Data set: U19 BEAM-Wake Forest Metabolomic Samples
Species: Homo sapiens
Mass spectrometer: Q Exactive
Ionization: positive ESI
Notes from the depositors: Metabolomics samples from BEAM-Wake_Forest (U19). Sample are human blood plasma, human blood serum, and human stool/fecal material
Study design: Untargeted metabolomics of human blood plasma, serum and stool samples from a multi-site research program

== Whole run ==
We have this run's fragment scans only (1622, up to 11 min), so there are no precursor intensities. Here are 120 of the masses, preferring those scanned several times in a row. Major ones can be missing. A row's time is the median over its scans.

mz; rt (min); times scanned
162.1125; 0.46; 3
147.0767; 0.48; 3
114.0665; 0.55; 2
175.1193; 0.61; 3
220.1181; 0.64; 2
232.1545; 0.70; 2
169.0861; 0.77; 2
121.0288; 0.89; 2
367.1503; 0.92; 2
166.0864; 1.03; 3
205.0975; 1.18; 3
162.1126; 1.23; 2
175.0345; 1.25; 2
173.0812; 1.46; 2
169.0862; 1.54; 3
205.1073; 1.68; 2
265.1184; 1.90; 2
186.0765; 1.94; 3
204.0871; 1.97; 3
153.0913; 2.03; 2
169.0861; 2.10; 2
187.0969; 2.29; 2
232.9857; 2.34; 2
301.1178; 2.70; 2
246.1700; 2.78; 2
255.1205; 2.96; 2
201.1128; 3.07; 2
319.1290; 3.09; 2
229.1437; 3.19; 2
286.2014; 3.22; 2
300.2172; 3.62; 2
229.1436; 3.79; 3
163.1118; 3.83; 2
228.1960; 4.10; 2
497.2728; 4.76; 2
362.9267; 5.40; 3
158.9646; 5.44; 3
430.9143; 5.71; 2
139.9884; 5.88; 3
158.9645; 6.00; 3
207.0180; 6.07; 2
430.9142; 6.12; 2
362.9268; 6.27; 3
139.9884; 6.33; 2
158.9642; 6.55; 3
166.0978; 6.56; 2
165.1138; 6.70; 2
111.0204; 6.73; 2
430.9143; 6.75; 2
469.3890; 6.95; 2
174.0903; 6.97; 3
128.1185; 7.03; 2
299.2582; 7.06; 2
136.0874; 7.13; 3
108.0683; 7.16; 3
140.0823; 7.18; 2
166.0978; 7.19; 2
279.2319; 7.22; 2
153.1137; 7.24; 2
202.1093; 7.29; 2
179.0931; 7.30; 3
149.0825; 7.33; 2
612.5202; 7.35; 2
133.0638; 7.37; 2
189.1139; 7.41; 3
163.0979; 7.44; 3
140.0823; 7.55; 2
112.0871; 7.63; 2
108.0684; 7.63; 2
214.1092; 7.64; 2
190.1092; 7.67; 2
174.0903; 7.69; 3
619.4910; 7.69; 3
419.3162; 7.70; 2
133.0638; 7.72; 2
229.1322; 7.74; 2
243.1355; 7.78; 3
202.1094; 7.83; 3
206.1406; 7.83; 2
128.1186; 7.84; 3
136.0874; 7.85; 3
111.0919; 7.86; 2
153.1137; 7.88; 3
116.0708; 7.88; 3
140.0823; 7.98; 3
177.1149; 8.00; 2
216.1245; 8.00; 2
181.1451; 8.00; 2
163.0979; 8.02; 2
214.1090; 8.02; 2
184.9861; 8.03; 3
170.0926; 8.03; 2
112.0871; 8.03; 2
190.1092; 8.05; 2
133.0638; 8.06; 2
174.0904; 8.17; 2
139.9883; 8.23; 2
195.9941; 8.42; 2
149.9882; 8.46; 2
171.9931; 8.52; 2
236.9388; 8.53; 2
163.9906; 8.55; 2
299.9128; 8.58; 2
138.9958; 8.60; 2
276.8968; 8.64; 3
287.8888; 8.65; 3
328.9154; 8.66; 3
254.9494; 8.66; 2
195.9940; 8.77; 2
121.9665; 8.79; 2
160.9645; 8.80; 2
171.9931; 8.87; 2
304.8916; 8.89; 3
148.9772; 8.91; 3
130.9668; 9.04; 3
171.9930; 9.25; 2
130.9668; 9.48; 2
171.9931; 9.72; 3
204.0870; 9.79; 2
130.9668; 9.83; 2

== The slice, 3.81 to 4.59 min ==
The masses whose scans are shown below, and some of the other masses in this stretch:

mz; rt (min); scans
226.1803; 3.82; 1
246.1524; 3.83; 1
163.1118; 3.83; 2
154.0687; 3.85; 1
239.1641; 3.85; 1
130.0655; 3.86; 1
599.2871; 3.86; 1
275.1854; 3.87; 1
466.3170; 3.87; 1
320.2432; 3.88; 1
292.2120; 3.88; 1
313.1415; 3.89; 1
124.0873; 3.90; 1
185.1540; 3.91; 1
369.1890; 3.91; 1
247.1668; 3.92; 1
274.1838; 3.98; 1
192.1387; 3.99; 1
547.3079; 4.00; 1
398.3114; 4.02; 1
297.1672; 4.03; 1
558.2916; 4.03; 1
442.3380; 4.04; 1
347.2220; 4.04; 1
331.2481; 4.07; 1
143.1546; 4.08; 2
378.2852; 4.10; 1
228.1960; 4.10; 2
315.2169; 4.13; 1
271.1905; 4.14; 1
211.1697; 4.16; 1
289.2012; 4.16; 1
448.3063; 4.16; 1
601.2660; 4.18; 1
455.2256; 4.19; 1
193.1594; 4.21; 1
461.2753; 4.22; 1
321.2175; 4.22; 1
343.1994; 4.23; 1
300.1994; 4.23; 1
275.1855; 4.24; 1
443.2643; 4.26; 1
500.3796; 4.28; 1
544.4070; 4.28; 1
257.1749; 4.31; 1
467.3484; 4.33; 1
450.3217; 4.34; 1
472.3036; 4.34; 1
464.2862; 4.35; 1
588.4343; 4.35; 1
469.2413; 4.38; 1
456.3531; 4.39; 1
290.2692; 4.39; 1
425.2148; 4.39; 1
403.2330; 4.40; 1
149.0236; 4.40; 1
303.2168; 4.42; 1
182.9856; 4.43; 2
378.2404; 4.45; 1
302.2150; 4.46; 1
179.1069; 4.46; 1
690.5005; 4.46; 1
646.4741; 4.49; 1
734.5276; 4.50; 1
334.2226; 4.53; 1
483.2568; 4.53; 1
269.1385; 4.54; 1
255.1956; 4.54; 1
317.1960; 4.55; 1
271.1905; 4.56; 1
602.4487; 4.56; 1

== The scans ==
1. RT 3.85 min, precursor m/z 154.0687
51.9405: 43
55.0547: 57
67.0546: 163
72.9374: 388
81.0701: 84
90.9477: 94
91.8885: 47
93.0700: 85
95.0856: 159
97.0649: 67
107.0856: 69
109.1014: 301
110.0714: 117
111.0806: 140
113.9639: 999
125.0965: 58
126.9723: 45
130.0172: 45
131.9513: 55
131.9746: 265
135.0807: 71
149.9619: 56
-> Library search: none. No confident formula. Small ions: 107.0856 C8H11+, 95.0856 C7H11+, 93.0700 C7H9+, 81.0701 C6H9+, 67.0546 C5H7+, 55.0547 C4H7+.

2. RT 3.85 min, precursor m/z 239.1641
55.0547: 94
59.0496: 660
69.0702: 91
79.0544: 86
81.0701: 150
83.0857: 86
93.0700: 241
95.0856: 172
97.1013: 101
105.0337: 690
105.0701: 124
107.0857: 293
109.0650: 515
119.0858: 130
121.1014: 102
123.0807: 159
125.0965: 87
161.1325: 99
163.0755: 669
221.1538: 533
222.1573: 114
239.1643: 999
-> The ion is C14H23O3+. This scan alone may not settle the call. Estimated probability 0.98.
Peak assignments:
- 239.1643 = C14H23O3+ precursor
- 221.1538 = C14H21O2+ loss of H2O
- 161.1325 = C12H17+ loss of C2H6O3
- 125.0965 = C8H13O+
- 123.0807 = C8H11O+
- 121.1014 = C9H13+
- 119.0858 = C9H11+
- 109.0650 = C7H9O+
- 107.0857 = C8H11+
- 105.0701 = C8H9+
- 105.0337 = C7H5O+
- 97.1013 = C7H13+
- 95.0856 = C7H11+
- 93.0700 = C7H9+
- 83.0857 = C6H11+
- 81.0701 = C6H9+
- 79.0544 = C6H7+
- 69.0702 = C5H9+
- 59.0496 = C3H7O+
- 55.0547 = C4H7+

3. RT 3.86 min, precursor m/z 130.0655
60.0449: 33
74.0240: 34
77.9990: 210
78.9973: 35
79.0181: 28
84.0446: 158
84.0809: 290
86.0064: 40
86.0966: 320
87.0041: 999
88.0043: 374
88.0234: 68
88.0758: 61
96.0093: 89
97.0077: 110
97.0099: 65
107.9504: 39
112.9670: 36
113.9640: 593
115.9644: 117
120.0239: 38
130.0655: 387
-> Best ion formula, uncertain: C9H8N+. Possibly formed in the source. Some main peaks are unassigned, so the spectrum may be mixed.

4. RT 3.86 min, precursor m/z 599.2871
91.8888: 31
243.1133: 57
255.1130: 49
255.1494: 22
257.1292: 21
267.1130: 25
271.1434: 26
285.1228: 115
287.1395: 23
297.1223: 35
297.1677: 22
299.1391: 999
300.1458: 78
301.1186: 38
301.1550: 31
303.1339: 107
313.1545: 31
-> [M+H]+ of C34H38N4O6; a weak lead is C=CC1=C(C)C(=Cc2[nH]c(Cc3[nH]c(C=C4NC(=O)C(C)=C4C=C)c(C)c3CCC(=O)O)c(CCC(=O)OC)c2C)NC1=O or something close to it. Estimated probability 0.51.
Chance of each structure for C34H38N4O6 [M+H]+:
- C=CC1=C(C)C(=Cc2[nH]c(Cc3[nH]c(C=C4NC(=O)C(C)=C4C=C)c(C)c3CCC(=O)O)c(CCC(=O)OC)c2C)NC1=O: 7%
- C=CC1=C(C)C(=O)NC1=Cc1[nH]c(Cc2[nH]c(C=C3NC(=O)C(C)=C3C=C)c(C)c2CCC(=O)OC)c(CCC(=O)O)c1C: 4%
- not listed: 89%
Peak assignments:
- 303.1339 = C16H19N2O4+
- 299.1391 = C17H19N2O3+
- 255.1130 = C15H15N2O2+
- 243.1133 = C14H15N2O2+

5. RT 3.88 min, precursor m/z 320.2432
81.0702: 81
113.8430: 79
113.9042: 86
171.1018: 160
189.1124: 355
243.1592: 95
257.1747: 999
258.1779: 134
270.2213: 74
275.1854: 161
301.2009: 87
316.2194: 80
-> C16H34NO5+; most likely C16H30O5 as [M+NH4]+. No structure assigned. Estimated probability 0.86.
Peak assignments:
- 275.1854 = C14H27O5+ loss of C2H7N
- 257.1747 = C14H25O4+
- 243.1592 = C13H23O4+
- 189.1124 = C9H17O4+
- 171.1018 = C9H15O3+
- 81.0702 = C6H9+

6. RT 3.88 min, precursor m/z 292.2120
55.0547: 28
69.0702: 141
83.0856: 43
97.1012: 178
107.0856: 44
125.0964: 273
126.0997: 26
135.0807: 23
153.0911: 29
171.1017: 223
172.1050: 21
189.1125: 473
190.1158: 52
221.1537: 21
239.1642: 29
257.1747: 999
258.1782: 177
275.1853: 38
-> Tentatively neopentyl glycol azelate, CC(C)(CO)COC(=O)CCCCCCCC(=O)O (C14H26O5, [M+NH4]+). Estimated probability 0.54.
Chance of each structure for C14H26O5 [M+NH4]+:
- neopentyl glycol azelate, CC(C)(CO)COC(=O)CCCCCCCC(=O)O: 54%
- 9-(5-hydroxypentoxy)-9-oxononanoic acid, O=C(O)CCCCCCCC(=O)OCCCCCO: 4%
- not listed: 42%
Peak assignments:
- 257.1747 = C14H25O4+ loss of H2O + NH3
- 189.1125 = C9H17O4+
- 125.0964 = C8H13O+
- 107.0856 = C8H11+
- 97.1012 = C7H13+
- 83.0856 = C6H11+
- 69.0702 = C5H9+

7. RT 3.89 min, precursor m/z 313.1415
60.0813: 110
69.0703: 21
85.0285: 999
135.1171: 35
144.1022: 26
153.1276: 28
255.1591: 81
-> Elutes with scan 6, and the two masses fit one molecule, C14H26O5, as [M+NH4]+ there and [M+K]+ here. That would make the ion C14H26KO5+.
Peak assignments:
- 255.1591 = C14H23O4+
- 85.0285 = C4H5O2+

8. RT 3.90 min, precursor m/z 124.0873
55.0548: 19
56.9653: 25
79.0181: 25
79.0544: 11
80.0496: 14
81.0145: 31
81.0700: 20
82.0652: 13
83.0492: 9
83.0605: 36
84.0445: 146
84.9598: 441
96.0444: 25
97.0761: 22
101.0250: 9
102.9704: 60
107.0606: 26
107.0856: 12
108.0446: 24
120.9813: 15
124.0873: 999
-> Best ion formula, uncertain: C6H10N3+. This spectrum alone may not be enough to confirm it.

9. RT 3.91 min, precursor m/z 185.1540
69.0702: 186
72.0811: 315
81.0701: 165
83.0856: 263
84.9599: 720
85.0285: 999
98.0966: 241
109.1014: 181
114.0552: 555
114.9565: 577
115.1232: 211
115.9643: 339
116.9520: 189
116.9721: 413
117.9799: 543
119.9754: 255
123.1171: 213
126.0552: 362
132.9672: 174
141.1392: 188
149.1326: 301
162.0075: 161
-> The ion is C11H21O2+. This scan alone may not settle the call. Some main peaks are unassigned, so the spectrum may be mixed.

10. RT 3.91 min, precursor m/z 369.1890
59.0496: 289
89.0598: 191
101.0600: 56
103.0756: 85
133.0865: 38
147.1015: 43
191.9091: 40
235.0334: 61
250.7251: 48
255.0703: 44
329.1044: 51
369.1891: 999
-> Best ion formula, uncertain: C17H30NaO7+. Another ion of the same compound would help confirm this. Estimated probability 0.75.
Peak assignments:
- 369.1891 = C17H30NaO7+ precursor
- 147.1015 = C7H15O3+
- 133.0865 = C6H13O3+
- 103.0756 = C5H11O2+
- 101.0600 = C5H9O2+
- 89.0598 = C4H9O2+
- 59.0496 = C3H7O+

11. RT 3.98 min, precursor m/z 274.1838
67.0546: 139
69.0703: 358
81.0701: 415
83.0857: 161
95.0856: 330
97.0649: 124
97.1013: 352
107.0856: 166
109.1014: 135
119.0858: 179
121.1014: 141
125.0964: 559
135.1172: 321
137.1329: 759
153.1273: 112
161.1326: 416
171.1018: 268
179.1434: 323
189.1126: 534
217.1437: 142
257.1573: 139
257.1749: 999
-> The ion is C14H28NO2S+. This scan alone may not settle the call. Estimated probability 0.91.
Peak assignments:
- 257.1573 = C14H25O2S+ loss of NH3
- 179.1434 = C12H19O+
- 161.1326 = C12H17+
- 153.1273 = C10H17O+
- 137.1329 = C10H17+
- 135.1172 = C10H15+
- 125.0964 = C8H13O+
- 121.1014 = C9H13+
- 119.0858 = C9H11+
- 109.1014 = C8H13+
- 107.0856 = C8H11+
- 97.1013 = C7H13+
- 97.0649 = C6H9O+
- 95.0856 = C7H11+
- 83.0857 = C6H11+
- 81.0701 = C6H9+
- 69.0703 = C5H9+
- 67.0546 = C5H7+

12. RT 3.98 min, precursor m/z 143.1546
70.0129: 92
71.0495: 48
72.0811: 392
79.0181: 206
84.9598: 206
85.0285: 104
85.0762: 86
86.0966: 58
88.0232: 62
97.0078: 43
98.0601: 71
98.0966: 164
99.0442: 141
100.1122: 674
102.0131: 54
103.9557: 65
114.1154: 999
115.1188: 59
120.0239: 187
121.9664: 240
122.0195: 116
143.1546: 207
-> C8H19N2+; most likely C8H18N2 as [M+H]+. No structure assigned. Estimated probability 0.84.
Peak assignments:
- 143.1546 = C8H19N2+ precursor
- 100.1122 = C6H14N+ loss of C2H5N
- 98.0966 = C6H12N+ loss of C2H7N
- 86.0966 = C5H12N+ loss of C3H7N
- 85.0762 = C4H9N2+ loss of C4H10
- 72.0811 = C4H10N+ loss of C4H9N

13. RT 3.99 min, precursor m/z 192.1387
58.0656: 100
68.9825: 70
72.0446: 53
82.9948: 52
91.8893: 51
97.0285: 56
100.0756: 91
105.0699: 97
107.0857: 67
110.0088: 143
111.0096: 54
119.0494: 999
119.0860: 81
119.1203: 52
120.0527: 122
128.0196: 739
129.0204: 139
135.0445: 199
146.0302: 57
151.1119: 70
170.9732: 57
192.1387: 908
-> Best ion formula, uncertain: C12H18NO+.

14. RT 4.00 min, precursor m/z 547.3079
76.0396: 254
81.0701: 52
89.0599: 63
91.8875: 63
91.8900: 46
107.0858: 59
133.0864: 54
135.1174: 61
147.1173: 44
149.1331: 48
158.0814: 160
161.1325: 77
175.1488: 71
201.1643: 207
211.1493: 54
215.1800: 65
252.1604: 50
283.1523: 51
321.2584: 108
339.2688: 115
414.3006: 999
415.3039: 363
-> Best ion formula, uncertain: C26H47N2O8S+.

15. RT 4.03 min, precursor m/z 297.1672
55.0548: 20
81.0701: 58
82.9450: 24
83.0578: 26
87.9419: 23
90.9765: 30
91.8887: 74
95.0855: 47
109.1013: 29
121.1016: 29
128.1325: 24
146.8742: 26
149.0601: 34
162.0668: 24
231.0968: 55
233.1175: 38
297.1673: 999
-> Best ion formula, uncertain: C14H26NaO5+. This spectrum alone may not be enough to confirm it.

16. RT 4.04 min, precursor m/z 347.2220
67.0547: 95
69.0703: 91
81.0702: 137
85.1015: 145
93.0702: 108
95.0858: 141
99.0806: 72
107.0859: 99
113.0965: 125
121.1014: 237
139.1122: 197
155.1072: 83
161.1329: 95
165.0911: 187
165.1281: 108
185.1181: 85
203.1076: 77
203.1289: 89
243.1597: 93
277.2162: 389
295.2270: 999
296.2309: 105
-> The ion is C21H31O4+. Estimated probability 0.98.
Peak assignments:
- 277.2162 = C18H29O2+ loss of C3H2O2
- 243.1597 = C13H23O4+
- 203.1289 = C10H19O4+
- 203.1076 = C13H15O2+
- 185.1181 = C10H17O3+
- 165.1281 = C11H17O+
- 165.0911 = C10H13O2+
- 161.1329 = C12H17+
- 155.1072 = C9H15O2+
- 139.1122 = C9H15O+
- 121.1014 = C9H13+
- 113.0965 = C7H13O+
- 107.0859 = C8H11+
- 99.0806 = C6H11O+
- 95.0858 = C7H11+
- 93.0702 = C7H9+
- 85.1015 = C6H13+
- 81.0702 = C6H9+
- 69.0703 = C5H9+
- 67.0547 = C5H7+

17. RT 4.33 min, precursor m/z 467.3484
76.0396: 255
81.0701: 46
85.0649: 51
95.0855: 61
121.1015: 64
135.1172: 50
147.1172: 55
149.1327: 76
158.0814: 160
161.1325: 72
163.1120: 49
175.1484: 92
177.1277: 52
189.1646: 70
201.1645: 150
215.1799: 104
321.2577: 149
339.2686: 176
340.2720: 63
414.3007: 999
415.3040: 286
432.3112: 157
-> C26H43NO5, [M+NH4]+: Glycoursodeoxycholic acid or an isomer (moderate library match). CC(CCC(=O)NCC(=O)O)C1CCC2C3C(O)CC4CC(O)CCC4(C)C3CCC12C.
Peak assignments:
- 432.3112 = C26H42NO4+ loss of H2O + NH3
- 414.3007 = C26H40NO3+ loss of 2 H2O + NH3
- 339.2686 = C24H35O+
- 321.2577 = C24H33+
- 215.1799 = C16H23+
- 201.1645 = C15H21+
- 189.1646 = C14H21+
- 177.1277 = C12H17O+
- 175.1484 = C13H19+
- 163.1120 = C11H15O+
- 161.1325 = C12H17+
- 158.0814 = C7H12NO3+
- 149.1327 = C11H17+
- 147.1172 = C11H15+
- 81.0701 = C6H9+
- 76.0396 = C2H6NO2+

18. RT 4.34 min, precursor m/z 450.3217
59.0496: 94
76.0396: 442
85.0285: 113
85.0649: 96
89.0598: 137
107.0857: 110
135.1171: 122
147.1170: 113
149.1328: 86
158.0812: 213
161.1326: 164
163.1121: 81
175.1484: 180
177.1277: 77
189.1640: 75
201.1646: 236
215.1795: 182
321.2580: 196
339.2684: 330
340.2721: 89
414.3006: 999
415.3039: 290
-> Appears at about the same time as scan 17, and together they fit one molecule, C26H43NO5, as [M+NH4]+ there and [M+H]+ here. Level 2: Glycoursodeoxycholic acid | C26H43NO5 | [M+H]+ | CC(CCC(=O)NCC(=O)O)C1CCC2C3C(O)CC4CC(O)CCC4(C)C3CCC12C Isomers are not excluded.
Peak assignments:
- 414.3006 = C26H40NO3+ loss of 2 H2O
- 339.2684 = C24H35O+
- 321.2580 = C24H33+
- 215.1795 = C16H23+
- 201.1646 = C15H21+
- 189.1640 = C14H21+
- 177.1277 = C12H17O+
- 175.1484 = C13H19+
- 163.1121 = C11H15O+
- 161.1326 = C12H17+
- 158.0812 = C7H12NO3+ from *C(C)CCC(=O)NCC(=O)O
- 149.1328 = C11H17+
- 147.1170 = C11H15+
- 135.1171 = C10H15+
- 107.0857 = C8H11+
- 85.0649 = C5H9O+
- 76.0396 = C2H6NO2+

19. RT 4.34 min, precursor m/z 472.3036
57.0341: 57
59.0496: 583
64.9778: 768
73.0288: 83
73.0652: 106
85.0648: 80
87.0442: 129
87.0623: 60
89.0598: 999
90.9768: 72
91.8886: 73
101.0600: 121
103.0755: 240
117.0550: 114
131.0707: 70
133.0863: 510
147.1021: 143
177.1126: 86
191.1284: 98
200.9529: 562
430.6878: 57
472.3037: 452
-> Elutes with scan 18, and together they fit one molecule, C26H43NO5, as [M+H]+ there and [M+Na]+ here. From this scan alone: [M+Na]+ of C26H43NO5; a weak lead is glycodeoxycholic acid, CC(CCC(=O)NCC(=O)O)C1CCC2C3CCC4CC(O)CCC4(C)C3CC(O)C12C or something close to it. Another ion of the same compound would help confirm this. Estimated probability 0.56.
Peak assignments:
- 472.3037 = C26H43NNaO5+ precursor
- 191.1284 = C9H19O4+
- 147.1021 = C7H15O3+
- 131.0707 = C6H11O3+
- 117.0550 = C5H9O3+
- 103.0755 = C5H11O2+
- 101.0600 = C5H9O2+
- 87.0442 = C4H7O2+
- 85.0648 = C5H9O+
- 73.0652 = C4H9O+
- 73.0288 = C3H5O2+
- 59.0496 = C3H7O+
- 57.0341 = C3H5O+

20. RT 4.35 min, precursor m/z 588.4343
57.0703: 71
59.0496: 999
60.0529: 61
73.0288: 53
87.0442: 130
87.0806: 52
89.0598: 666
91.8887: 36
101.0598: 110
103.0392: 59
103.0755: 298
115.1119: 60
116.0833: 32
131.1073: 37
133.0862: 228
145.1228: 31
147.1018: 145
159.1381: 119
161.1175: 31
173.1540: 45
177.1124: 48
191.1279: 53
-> C28H62NO11+; most likely C28H58O11 as [M+NH4]+. No structure assigned. Estimated probability 0.78.
Chance of each structure for C28H58O11 [M+NH4]+:
- CCCCOCCOCCOCCOCCOCCOCCOCCOCCOCCOCCOCCCC: 22%
- not listed: 78%
Peak assignments:
- 191.1279 = C9H19O4+
- 177.1124 = C8H17O4+
- 173.1540 = C10H21O2+
- 159.1381 = C9H19O2+
- 147.1018 = C7H15O3+
- 133.0862 = C6H13O3+
- 115.1119 = C7H15O+
- 103.0755 = C5H11O2+
- 103.0392 = C4H7O3+
- 101.0598 = C5H9O2+
- 89.0598 = C4H9O2+
- 87.0806 = C5H11O+
- 87.0442 = C4H7O2+
- 73.0288 = C3H5O2+
- 59.0496 = C3H7O+
- 57.0703 = C4H9+

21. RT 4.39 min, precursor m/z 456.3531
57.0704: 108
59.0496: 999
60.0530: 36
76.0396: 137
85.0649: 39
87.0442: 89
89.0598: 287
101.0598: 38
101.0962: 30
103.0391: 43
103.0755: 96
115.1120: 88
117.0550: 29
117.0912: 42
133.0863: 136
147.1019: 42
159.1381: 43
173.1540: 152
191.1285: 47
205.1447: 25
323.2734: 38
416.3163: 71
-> C22H50NO8+; most likely C22H46O8 as [M+NH4]+. No structure assigned. Estimated probability 0.88.
Peak assignments:
- 191.1285 = C9H19O4+
- 173.1540 = C10H21O2+
- 159.1381 = C9H19O2+
- 147.1019 = C7H15O3+
- 133.0863 = C6H13O3+
- 117.0912 = C6H13O2+
- 115.1120 = C7H15O+
- 103.0755 = C5H11O2+
- 103.0391 = C4H7O3+
- 89.0598 = C4H9O2+
- 87.0442 = C4H7O2+
- 59.0496 = C3H7O+
- 57.0704 = C4H9+

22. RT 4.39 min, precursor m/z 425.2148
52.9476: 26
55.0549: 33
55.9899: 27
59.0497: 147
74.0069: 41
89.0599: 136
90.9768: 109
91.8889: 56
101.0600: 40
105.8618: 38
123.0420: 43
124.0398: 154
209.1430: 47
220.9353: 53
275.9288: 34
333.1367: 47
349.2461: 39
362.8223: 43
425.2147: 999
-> Best ion formula, uncertain: C20H34NaO8+. Another ion of the same compound would help confirm this.

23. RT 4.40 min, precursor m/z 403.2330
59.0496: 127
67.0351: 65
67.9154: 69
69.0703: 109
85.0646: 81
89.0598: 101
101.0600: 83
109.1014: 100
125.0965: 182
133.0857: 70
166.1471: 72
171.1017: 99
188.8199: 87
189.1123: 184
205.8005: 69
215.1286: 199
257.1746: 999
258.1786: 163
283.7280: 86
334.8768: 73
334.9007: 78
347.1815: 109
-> Best ion formula, uncertain: C20H35O8+. Estimated probability 0.82.
Chance of each structure for C20H34O8 [M+H]+:
- 6-[2-(5-carboxypentanoyloxy)octoxy]-6-oxohexanoic acid, CCCCCCC(COC(=O)CCCCC(=O)O)OC(=O)CCCCC(=O)O: 8%
- 6-[3-(5-carboxypentanoyloxy)octoxy]-6-oxohexanoic acid, CCCCCC(CCOC(=O)CCCCC(=O)O)OC(=O)CCCCC(=O)O: 4%
- CCCC(OC(=O)CCCCC(=O)O)C(CC)COC(=O)CCCCC(=O)O: 4%
- not listed: 84%
Peak assignments:
- 257.1746 = C14H25O4+
- 215.1286 = C11H19O4+
- 189.1123 = C9H17O4+
- 171.1017 = C9H15O3+
- 133.0857 = C6H13O3+
- 125.0965 = C8H13O+
- 109.1014 = C8H13+
- 101.0600 = C5H9O2+
- 89.0598 = C4H9O2+
- 85.0646 = C5H9O+
- 69.0703 = C5H9+
- 59.0496 = C3H7O+

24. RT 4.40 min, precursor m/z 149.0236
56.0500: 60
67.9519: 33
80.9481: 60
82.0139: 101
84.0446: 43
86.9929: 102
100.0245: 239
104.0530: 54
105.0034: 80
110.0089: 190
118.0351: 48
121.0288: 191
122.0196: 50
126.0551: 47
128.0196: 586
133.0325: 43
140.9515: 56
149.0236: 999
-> The ion is C8H5O3+. This scan alone may not settle the call. Some main peaks are unassigned, so the spectrum may be mixed.

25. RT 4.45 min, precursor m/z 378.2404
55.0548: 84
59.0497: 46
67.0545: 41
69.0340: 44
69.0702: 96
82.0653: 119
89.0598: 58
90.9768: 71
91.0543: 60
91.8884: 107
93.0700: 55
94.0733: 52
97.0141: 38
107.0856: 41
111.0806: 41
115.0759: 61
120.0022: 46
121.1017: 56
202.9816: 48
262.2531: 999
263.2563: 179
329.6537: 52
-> The ion is C18H37NO5P+. Some main peaks are unassigned, so the spectrum may be mixed.

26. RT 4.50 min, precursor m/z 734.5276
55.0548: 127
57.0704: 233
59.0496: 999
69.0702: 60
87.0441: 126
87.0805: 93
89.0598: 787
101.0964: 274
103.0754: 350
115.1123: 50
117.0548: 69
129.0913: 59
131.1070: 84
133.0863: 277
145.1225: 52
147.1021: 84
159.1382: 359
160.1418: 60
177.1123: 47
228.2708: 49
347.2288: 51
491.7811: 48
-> C35H76NO14+; most likely C35H72O14 as [M+NH4]+. No structure assigned. Estimated probability 0.89.
Peak assignments:
- 177.1123 = C8H17O4+
- 159.1382 = C9H19O2+
- 147.1021 = C7H15O3+
- 145.1225 = C8H17O2+
- 133.0863 = C6H13O3+
- 131.1070 = C7H15O2+
- 129.0913 = C7H13O2+
- 117.0548 = C5H9O3+
- 115.1123 = C7H15O+
- 103.0754 = C5H11O2+
- 101.0964 = C6H13O+
- 89.0598 = C4H9O2+
- 87.0805 = C5H11O+
- 87.0441 = C4H7O2+
- 69.0702 = C5H9+
- 59.0496 = C3H7O+
- 57.0704 = C4H9+
- 55.0548 = C4H7+

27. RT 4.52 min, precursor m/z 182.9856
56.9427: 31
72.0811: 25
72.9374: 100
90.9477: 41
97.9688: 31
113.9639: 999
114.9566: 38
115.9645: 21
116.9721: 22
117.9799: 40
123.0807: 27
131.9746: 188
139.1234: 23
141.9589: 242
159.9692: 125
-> Reads as inorganic or metal-containing ion. Estimated probability 0.80.

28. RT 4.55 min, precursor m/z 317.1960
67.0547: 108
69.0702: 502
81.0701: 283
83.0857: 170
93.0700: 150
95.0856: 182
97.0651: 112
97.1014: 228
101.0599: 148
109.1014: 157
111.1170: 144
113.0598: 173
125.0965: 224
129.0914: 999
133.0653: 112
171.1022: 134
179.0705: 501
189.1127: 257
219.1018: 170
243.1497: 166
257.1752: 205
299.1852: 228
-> C16H29O6+; most likely C16H28O6 as [M+H]+. No structure assigned. Estimated probability 0.90.
Peak assignments:
- 299.1852 = C16H27O5+ loss of H2O
- 257.1752 = C14H25O4+ loss of C2H4O2
- 219.1018 = C13H15O3+
- 189.1127 = C9H17O4+
- 171.1022 = C9H15O3+
- 133.0653 = C9H9O+
- 129.0914 = C7H13O2+
- 125.0965 = C8H13O+
- 113.0598 = C6H9O2+
- 111.1170 = C8H15+
- 109.1014 = C8H13+
- 101.0599 = C5H9O2+
- 97.1014 = C7H13+
- 97.0651 = C6H9O+
- 95.0856 = C7H11+
- 93.0700 = C7H9+
- 83.0857 = C6H11+
- 81.0701 = C6H9+
- 69.0702 = C5H9+
- 67.0547 = C5H7+

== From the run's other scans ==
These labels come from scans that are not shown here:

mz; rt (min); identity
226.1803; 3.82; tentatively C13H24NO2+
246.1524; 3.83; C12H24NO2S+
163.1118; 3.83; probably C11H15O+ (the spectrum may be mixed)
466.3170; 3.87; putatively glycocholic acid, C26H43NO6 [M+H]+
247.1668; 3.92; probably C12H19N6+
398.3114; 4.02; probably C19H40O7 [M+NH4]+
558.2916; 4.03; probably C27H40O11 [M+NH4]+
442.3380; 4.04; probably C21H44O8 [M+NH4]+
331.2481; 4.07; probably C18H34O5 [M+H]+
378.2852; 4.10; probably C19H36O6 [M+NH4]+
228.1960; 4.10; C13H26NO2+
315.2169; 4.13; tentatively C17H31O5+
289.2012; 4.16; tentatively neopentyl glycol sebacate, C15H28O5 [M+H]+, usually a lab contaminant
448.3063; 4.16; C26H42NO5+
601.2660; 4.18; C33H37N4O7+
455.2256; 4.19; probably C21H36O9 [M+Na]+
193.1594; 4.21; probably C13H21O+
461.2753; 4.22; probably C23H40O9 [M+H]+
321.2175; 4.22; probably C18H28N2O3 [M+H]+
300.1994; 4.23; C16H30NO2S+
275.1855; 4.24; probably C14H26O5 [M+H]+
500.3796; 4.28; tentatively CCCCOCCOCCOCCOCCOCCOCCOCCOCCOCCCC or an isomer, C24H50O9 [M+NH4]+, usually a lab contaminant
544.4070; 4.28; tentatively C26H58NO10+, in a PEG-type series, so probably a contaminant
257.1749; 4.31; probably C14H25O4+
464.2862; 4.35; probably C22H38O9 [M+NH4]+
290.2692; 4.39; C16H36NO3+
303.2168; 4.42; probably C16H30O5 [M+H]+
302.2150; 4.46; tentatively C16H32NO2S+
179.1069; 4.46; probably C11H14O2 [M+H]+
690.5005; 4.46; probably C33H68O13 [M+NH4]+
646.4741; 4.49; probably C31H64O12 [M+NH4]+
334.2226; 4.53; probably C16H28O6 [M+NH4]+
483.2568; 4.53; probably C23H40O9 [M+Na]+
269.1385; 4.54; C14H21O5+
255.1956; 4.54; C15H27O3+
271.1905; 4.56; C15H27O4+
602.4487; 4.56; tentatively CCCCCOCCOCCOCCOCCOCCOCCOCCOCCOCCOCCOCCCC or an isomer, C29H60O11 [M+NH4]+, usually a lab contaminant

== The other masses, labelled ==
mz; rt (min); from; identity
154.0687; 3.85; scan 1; unlabelled
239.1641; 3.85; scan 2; probably C14H23O3+
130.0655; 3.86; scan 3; tentatively C9H8N+ (the spectrum may be mixed)
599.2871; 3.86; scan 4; tentatively C=CC1=C(C)C(=Cc2[nH]c(Cc3[nH]c(C=C4NC(=O)C(C)=C4C=C)c(C)c3CCC(=O)O)c(CCC(=O)OC)c2C)NC1=O or an isomer, C34H38N4O6 [M+H]+
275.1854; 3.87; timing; probably [M+H]+ of the molecule that gives 292.2120 (tentatively neopentyl glycol azelate), usually a lab contaminant
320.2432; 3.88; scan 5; probably C16H30O5 [M+NH4]+
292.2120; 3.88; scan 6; tentatively neopentyl glycol azelate, C14H26O5 [M+NH4]+, usually a lab contaminant
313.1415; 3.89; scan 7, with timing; probably [M+K]+ of the molecule that gives 292.2120 (tentatively neopentyl glycol azelate), usually a lab contaminant
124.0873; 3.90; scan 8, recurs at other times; tentatively C6H10N3+ (perhaps background, or a peak's tail)
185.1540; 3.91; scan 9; probably C11H21O2+ (the spectrum may be mixed)
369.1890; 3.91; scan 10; tentatively C17H30NaO7+
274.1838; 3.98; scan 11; probably C14H28NO2S+
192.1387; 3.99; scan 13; tentatively C12H18NO+
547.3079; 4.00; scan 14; tentatively C26H47N2O8S+
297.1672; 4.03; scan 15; tentatively C14H26NaO5+
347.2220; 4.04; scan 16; C21H31O4+
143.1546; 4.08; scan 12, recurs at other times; probably C8H18N2 [M+H]+ (perhaps background, or a peak's tail)
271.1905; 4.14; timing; probably [M+H-H2O]+ of the molecule that gives 289.2012 (tentatively neopentyl glycol sebacate), usually a lab contaminant
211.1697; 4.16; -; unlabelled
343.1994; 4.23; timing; probably [M+Na]+ of the molecule that gives 321.2175 (C18H28N2O3)
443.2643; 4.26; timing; probably [M+H-H2O]+ of the molecule that gives 461.2753 (C23H40O9)
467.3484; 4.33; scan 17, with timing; probably [M+NH4]+ of the molecule that gives 450.3217 (putatively Glycoursodeoxycholic acid)
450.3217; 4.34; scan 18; putatively Glycoursodeoxycholic acid, C26H43NO5 [M+H]+
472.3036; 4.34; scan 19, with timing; tentatively glycodeoxycholic acid or an isomer, C26H43NO5 [M+Na]+, though it may just be [M+Na]+ of the molecule that gives 450.3217 (putatively Glycoursodeoxycholic acid)
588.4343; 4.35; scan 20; probably C28H58O11 [M+NH4]+, in a PEG-type series, so probably a contaminant
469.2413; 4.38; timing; probably [M+Na]+ of the molecule that gives 464.2862 (C22H38O9)
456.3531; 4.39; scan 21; probably C22H46O8 [M+NH4]+, in a PEG-type series, so probably a contaminant
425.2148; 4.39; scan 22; tentatively C20H34NaO8+
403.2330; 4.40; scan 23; tentatively C20H35O8+
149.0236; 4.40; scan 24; probably C8H5O3+ (the spectrum may be mixed)
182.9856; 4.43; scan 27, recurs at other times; probably an inorganic or metal-containing ion (perhaps background, or a peak's tail)
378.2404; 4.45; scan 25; probably C18H37NO5P+ (the spectrum may be mixed)
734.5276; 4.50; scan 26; probably C35H72O14 [M+NH4]+
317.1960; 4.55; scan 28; probably C16H28O6 [M+H]+

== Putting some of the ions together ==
- At 3.88 min, 3 masses probably come from one molecule, tentatively neopentyl glycol azelate (C14H26O5), usually a lab contaminant: 292.2120 [M+NH4]+, 275.1854 [M+H]+ and 313.1415 [M+K]+.
- At 4.16 min, 2 masses probably come from one molecule, tentatively neopentyl glycol sebacate (C15H28O5), usually a lab contaminant: 289.2012 [M+H]+ and 271.1905 [M+H-H2O]+.
- At 4.22 min, 2 masses probably come from one molecule, C23H40O9: 461.2753 [M+H]+ and 443.2643 [M+H-H2O]+.
- At 4.22 min, 2 masses probably come from one molecule, C18H28N2O3: 321.2175 [M+H]+ and 343.1994 [M+Na]+.
- At 4.34 min, 2 masses probably come from one molecule, putatively Glycoursodeoxycholic acid (C26H43NO5): 450.3217 [M+H]+ and 467.3484 [M+NH4]+.
- At 4.35 min, 2 masses probably come from one molecule, C22H38O9: 464.2862 [M+NH4]+ and 469.2413 [M+Na]+.